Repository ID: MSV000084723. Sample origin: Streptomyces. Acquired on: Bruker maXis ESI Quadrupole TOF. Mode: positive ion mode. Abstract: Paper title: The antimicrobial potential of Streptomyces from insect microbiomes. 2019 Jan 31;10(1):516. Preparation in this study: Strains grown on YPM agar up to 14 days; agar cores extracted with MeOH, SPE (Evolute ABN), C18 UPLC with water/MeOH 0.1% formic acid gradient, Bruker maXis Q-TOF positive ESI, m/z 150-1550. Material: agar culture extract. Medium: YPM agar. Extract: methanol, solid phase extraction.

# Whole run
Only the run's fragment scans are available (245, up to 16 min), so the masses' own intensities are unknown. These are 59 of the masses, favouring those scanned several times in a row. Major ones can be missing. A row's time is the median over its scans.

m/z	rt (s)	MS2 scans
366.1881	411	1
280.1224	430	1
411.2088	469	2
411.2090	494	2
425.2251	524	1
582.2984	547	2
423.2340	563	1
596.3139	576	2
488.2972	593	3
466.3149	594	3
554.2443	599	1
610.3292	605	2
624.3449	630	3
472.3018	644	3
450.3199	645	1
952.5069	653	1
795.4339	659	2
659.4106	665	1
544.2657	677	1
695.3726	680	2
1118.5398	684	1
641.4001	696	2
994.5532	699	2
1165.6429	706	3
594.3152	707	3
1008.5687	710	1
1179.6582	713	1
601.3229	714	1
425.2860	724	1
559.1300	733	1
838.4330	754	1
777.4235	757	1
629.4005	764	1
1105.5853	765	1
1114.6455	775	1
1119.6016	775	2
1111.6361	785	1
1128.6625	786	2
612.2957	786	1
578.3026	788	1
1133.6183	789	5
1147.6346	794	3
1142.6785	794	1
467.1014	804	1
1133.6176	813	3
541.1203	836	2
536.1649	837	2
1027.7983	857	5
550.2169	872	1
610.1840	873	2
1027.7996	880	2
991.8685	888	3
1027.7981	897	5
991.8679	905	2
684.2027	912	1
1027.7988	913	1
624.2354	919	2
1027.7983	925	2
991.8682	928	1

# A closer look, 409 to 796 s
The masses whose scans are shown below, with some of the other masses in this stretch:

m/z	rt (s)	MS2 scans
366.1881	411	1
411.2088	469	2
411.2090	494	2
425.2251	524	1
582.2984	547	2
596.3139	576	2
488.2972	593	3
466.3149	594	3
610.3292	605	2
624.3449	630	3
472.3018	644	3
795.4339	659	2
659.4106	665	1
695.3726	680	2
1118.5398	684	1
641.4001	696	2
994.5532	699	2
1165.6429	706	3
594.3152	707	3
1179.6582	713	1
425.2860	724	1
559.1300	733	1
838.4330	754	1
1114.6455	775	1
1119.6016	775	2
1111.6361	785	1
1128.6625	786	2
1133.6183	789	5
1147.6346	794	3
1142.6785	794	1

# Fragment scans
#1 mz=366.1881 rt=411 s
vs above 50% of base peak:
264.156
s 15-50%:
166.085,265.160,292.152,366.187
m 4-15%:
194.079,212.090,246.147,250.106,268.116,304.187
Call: [M+Na]+, C17H29NO6, C(CC)=C(C)C(O)C(C)C(=O)NCC(=O)C(C)C(O)C(C)C(=O)O, 3-hydroxy-6-[[(E)-3-hydroxy-2,4-dimethylhept-4-enoyl]amino]-2,4-dimethyl-5-oxohexanoic acid [level 2].
Peak assignments: 194.079 C8H13NNaO3+; 212.090 C8H15NNaO4+; 250.106 C11H17NNaO4+; 264.156 C13H23NNaO3+; 366.187 C17H29NNaO6+ (precursor)

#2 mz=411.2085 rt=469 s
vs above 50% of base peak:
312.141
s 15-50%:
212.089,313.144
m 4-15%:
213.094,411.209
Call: Ion C18H32N2NaO7+, likely [M+Na]+ of C18H32N2O7; structure open. Confidence 0.97. Class: Peptidomimetics.
Peak assignments: 212.089 C8H15NNaO4+; 312.141 C13H23NNaO6+ (C5H9NO lost); 411.209 C18H32N2NaO7+ (precursor)
Ranked candidates for C18H32N2O7 [M+Na]+: CC(O)C(=O)NC(C(=O)OC(C(=O)NC(C(=O)O)C(C)C)C(C)C)C(C)C (21%); CC(OC(=O)C(NC(=O)C(O)C(C)C)C(C)C)C(=O)NC(C(=O)O)C(C)C (in silico) (6%); other (73%)

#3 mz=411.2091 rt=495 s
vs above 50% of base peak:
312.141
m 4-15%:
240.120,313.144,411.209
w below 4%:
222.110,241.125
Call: Ion C18H32N2NaO7+, likely [M+Na]+ of C18H32N2O7; structure open. Confidence 0.96. Class: Peptidomimetics.
Peak assignments: 240.120 C10H19NNaO4+; 312.141 C13H23NNaO6+ (C5H9NO lost); 411.209 C18H32N2NaO7+ (precursor)
Ranked candidates for C18H32N2O7 [M+Na]+: CC(O)C(=O)NC(C(=O)OC(C(=O)NC(C(=O)O)C(C)C)C(C)C)C(C)C (21%); CC(OC(=O)C(NC(=O)C(O)C(C)C)C(C)C)C(=O)NC(C(=O)O)C(C)C (in silico) (6%); other (73%)

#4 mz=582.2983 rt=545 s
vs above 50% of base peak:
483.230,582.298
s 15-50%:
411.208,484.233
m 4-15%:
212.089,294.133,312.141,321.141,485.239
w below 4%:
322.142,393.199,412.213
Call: [M+Na]+ of C26H45N3O10; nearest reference CC(O)C(=O)NC(C(=O)OC(C(=O)NC(C(=O)OC(C)C(=O)NC(C(=O)O)C(C)C)C(C)C)C(C)C)C(C)C, or a close isomer. Class: Organic acids and derivatives > Peptidomimetics.
Peak assignments: 411.208 C18H32N2NaO7+; 582.298 C26H45N3NaO10+ (precursor)

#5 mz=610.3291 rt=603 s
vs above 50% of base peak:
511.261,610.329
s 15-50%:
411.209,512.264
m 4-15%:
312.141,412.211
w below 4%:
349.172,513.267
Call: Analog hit: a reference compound | CC(O)C(=O)NC(C(=O)OC(C(=O)NC(C(=O)OC(C)C(=O)NC(C(=O)O)C(C)C)C(C)C)C(C)C)C(C)C | [M+Na]+ | delta +28.0313 | +C2H4. That gives C28H49N3O10 ([M+Na]+). The link is tentative.
Peak assignments: 349.172 C16H26N2NaO5+; 610.329 C28H49N3NaO10+ (precursor)

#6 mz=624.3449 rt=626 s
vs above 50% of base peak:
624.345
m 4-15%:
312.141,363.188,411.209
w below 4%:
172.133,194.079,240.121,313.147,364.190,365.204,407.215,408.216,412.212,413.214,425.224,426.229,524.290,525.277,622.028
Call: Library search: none. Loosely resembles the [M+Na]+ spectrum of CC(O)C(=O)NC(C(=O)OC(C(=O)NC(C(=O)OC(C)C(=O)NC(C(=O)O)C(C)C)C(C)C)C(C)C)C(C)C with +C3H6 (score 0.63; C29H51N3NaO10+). No formula scored well.

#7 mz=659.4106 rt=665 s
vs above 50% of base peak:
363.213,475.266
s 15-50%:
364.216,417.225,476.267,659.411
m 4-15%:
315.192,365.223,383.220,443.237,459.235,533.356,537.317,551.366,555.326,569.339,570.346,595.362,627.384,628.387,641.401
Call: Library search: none. Formula candidates: C33H59N2O11+ 0.09.

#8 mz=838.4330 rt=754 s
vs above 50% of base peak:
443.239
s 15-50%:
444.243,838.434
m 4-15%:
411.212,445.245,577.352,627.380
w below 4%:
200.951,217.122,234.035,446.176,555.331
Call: Ion formula probably C44H65NNaO13+. Confidence 0.56.
Ranked candidates for C44H65NO13 [M+Na]+: Setamycin, COC1=CC(C)=CC(C)C(O)C(C)CC(C)=CC=CC(OC)C(C(C)C(O)C(C)C2(O)CC(OC(=O)C=CC(=O)NC3=C(O)CCC3=O)C(C)C(C(C)C)O2)OC1=O (38%); COC1=CC(C)=CC(C)C(O)C(C)CC(C)=CC=CC(OC)C(C(C)C(O)C(C)C(=O)CC(OC(=O)C=CC(=O)NC2=C(O)CCC2=O)C(C)C(O)C(C)C)OC1=O (5%); other (57%)

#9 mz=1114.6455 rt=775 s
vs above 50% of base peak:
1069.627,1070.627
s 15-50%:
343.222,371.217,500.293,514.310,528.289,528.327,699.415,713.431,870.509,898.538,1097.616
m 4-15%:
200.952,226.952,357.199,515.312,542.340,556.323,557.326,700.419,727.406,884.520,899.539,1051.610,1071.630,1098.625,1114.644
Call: Ion formula probably C53H92N7O18+. Confidence 0.59.
Peak assignments: 1069.627 C52H89N6O17+ (CH3NO lost); 1098.625 C52H88N7O18+ (CH4 lost); 1114.644 C53H92N7O18+ (precursor)
Ranked candidates for C53H88N6O18 [M+NH4]+: Streptodepsipeptide P11A, CCC1OC(=O)C(C(C)C)NC(=O)C(C)OC(=O)C(C(C)C)NC(=O)C(C(C)C)OC(=O)C(C(C)C)NC(=O)C(C)OC(=O)C(C(C)C)NC(=O)C(C(C)C)OC(=O)C(C(C)C)NC(=O)C(C)OC(=O)C(C(C)C)NC1=O (40%); other (60%)

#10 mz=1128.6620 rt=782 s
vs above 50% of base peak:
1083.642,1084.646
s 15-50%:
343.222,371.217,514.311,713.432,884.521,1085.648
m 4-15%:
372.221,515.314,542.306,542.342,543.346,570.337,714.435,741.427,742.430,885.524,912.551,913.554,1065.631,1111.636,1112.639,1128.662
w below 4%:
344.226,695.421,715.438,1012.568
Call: Tentatively valinomycin, CC1OC(=O)C(C(C)C)N=C(O)C(C(C)C)OC(=O)C(C(C)C)N=C(O)C(C)OC(=O)C(C(C)C)N=C(O)C(C(C)C)OC(=O)C(C(C)C)N=C(O)C(C)OC(=O)C(C(C)C)N=C(O)C(C(C)C)OC(=O)C(C(C)C)N=C1O (C54H90N6O18, [M+NH4]+). Confidence 0.57. Class: Carboxylic acids and derivatives.
Peak assignments: 1083.642 C53H91N6O17+ (CH3NO lost); 1084.646 C52H90N7O17+ (C2H4O lost); 1111.636 C54H91N6O18+ (NH3 lost); 1112.639 C53H90N7O18+ (CH4 lost); 1128.662 C54H94N7O18+ (precursor)
Ranked candidates for C54H90N6O18 [M+NH4]+: valinomycin, CC1OC(=O)C(C(C)C)N=C(O)C(C(C)C)OC(=O)C(C(C)C)N=C(O)C(C)OC(=O)C(C(C)C)N=C(O)C(C(C)C)OC(=O)C(C(C)C)N=C(O)C(C)OC(=O)C(C(C)C)N=C(O)C(C(C)C)OC(=O)C(C(C)C)N=C1O (57%); CC1OC(=O)C(C(C)C)NC(=O)C(C(C)C)NC(=O)C(C(C)C)OC(=O)C(C)OC(=O)C(C(C)C)NC(=O)C(C(C)C)OC(=O)C(C(C)C)NC(=O)C(C)OC(=O)C(C(C)C)NC(=O)C(C(C)C)OC(=O)C(C(C)C)NC1=O (38%); other (5%)

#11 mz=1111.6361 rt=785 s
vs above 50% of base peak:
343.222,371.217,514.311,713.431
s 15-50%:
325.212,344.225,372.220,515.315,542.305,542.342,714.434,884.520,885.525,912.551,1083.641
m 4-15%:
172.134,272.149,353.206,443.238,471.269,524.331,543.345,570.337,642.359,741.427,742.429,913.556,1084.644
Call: Appears at about the same time as scan 10, and the two masses fit one molecule, C54H90N6O18, as [M+NH4]+ there and [M+H]+ here. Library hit: valinomycin; C54H90N6O18; [M+H]+; CC1OC(=O)C(C(C)C)NC(=O)C(C(C)C)OC(=O)C(C(C)C)NC(=O)C(C)OC(=O)C(C(C)C)NC(=O)C(C(C)C)OC(=O)C(C(C)C)NC(=O)C(C)OC(=O)C(C(C)C)NC(=O)C(C(C)C)OC(=O)C(C(C)C)NC1=O.
Peak assignments: 1084.644 C53H90N5O18+ (HCN lost)

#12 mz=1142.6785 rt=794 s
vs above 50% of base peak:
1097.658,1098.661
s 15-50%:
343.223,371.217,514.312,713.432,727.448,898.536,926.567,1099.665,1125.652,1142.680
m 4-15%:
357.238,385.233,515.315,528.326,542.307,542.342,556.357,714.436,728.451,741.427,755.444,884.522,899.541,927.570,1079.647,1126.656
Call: Ion C55H96N7O18+, likely [M+NH4]+ of C55H92N6O18; structure open. Confidence 0.76.
Peak assignments: 1097.658 C54H93N6O17+ (CH3NO lost); 1098.661 C53H92N7O17+ (C2H4O lost); 1125.652 C55H93N6O18+ (NH3 lost); 1126.656 C54H92N7O18+ (CH4 lost); 1142.680 C55H96N7O18+ (precursor)
Ranked candidates for C55H92N6O18 [M+NH4]+: Streptodepsipeptide SV21, CCC(C)C1OC(=O)C(C(C)C)NC(=O)C(C)OC(=O)C(C(C)C)NC(=O)C(C(C)C)OC(=O)C(C(C)C)NC(=O)C(C)OC(=O)C(C(C)C)NC(=O)C(C(C)C)OC(=O)C(C(C)C)NC(=O)C(C)OC(=O)C(C(C)C)NC1=O (9%); CC(C)CC1OC(=O)C(C(C)C)NC(=O)C(C)OC(=O)C(C(C)C)NC(=O)C(C(C)C)OC(=O)C(C(C)C)NC(=O)C(C)OC(=O)C(C(C)C)NC(=O)C(C(C)C)OC(=O)C(C(C)C)NC(=O)C(C)OC(=O)C(C(C)C)NC1=O (in silico) (8%); other (83%)

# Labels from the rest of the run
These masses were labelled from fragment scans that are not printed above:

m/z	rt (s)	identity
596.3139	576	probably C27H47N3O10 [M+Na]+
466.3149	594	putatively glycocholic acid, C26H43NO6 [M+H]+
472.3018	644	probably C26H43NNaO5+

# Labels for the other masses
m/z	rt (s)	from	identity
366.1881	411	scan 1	putatively 3-hydroxy-6-[[(E)-3-hydroxy-2,4-dimethylhept-4-enoyl]amino]-2,4-dimethyl-5-oxohexanoic acid, C17H29NO6 [M+Na]+
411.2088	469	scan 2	probably C18H32N2O7 [M+Na]+
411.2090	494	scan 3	probably C18H32N2O7 [M+Na]+
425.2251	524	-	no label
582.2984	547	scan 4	tentatively CC(O)C(=O)NC(C(=O)OC(C(=O)NC(C(=O)OC(C)C(=O)NC(C(=O)O)C(C)C)C(C)C)C(C)C)C(C)C or an isomer, C26H45N3O10 [M+Na]+
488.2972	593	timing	probably [M+Na]+ of the molecule that gives 466.3149 (putatively glycocholic acid)
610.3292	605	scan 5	probably C28H49N3O10 [M+Na]+
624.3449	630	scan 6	no label
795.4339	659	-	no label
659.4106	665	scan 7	no label
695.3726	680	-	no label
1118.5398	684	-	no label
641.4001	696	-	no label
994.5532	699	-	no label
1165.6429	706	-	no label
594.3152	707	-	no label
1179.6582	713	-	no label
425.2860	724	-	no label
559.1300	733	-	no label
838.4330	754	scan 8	tentatively C44H65NNaO13+
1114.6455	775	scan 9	tentatively C53H92N7O18+
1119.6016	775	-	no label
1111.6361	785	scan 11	putatively valinomycin, C54H90N6O18 [M+H]+
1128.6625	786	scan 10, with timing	probably [M+NH4]+ of the molecule that gives 1111.6361 (putatively valinomycin)
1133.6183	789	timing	probably [M+Na]+ of the molecule that gives 1111.6361 (putatively valinomycin)
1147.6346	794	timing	probably [M+Na]+ of the molecule that gives 1142.6785 (C55H92N6O18)
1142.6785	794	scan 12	probably C55H92N6O18 [M+NH4]+

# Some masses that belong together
- At 594 s, 2 masses probably come from one molecule, putatively glycocholic acid (C26H43NO6): 466.3149 [M+H]+ and 488.2972 [M+Na]+.
- At 785 s, 3 masses probably come from one molecule, putatively valinomycin (C54H90N6O18): 1111.6361 [M+H]+, 1133.6183 [M+Na]+ and 1128.6625 [M+NH4]+.
- At 794 s, 2 masses probably come from one molecule, C55H92N6O18: 1142.6785 [M+NH4]+ and 1147.6346 [M+Na]+.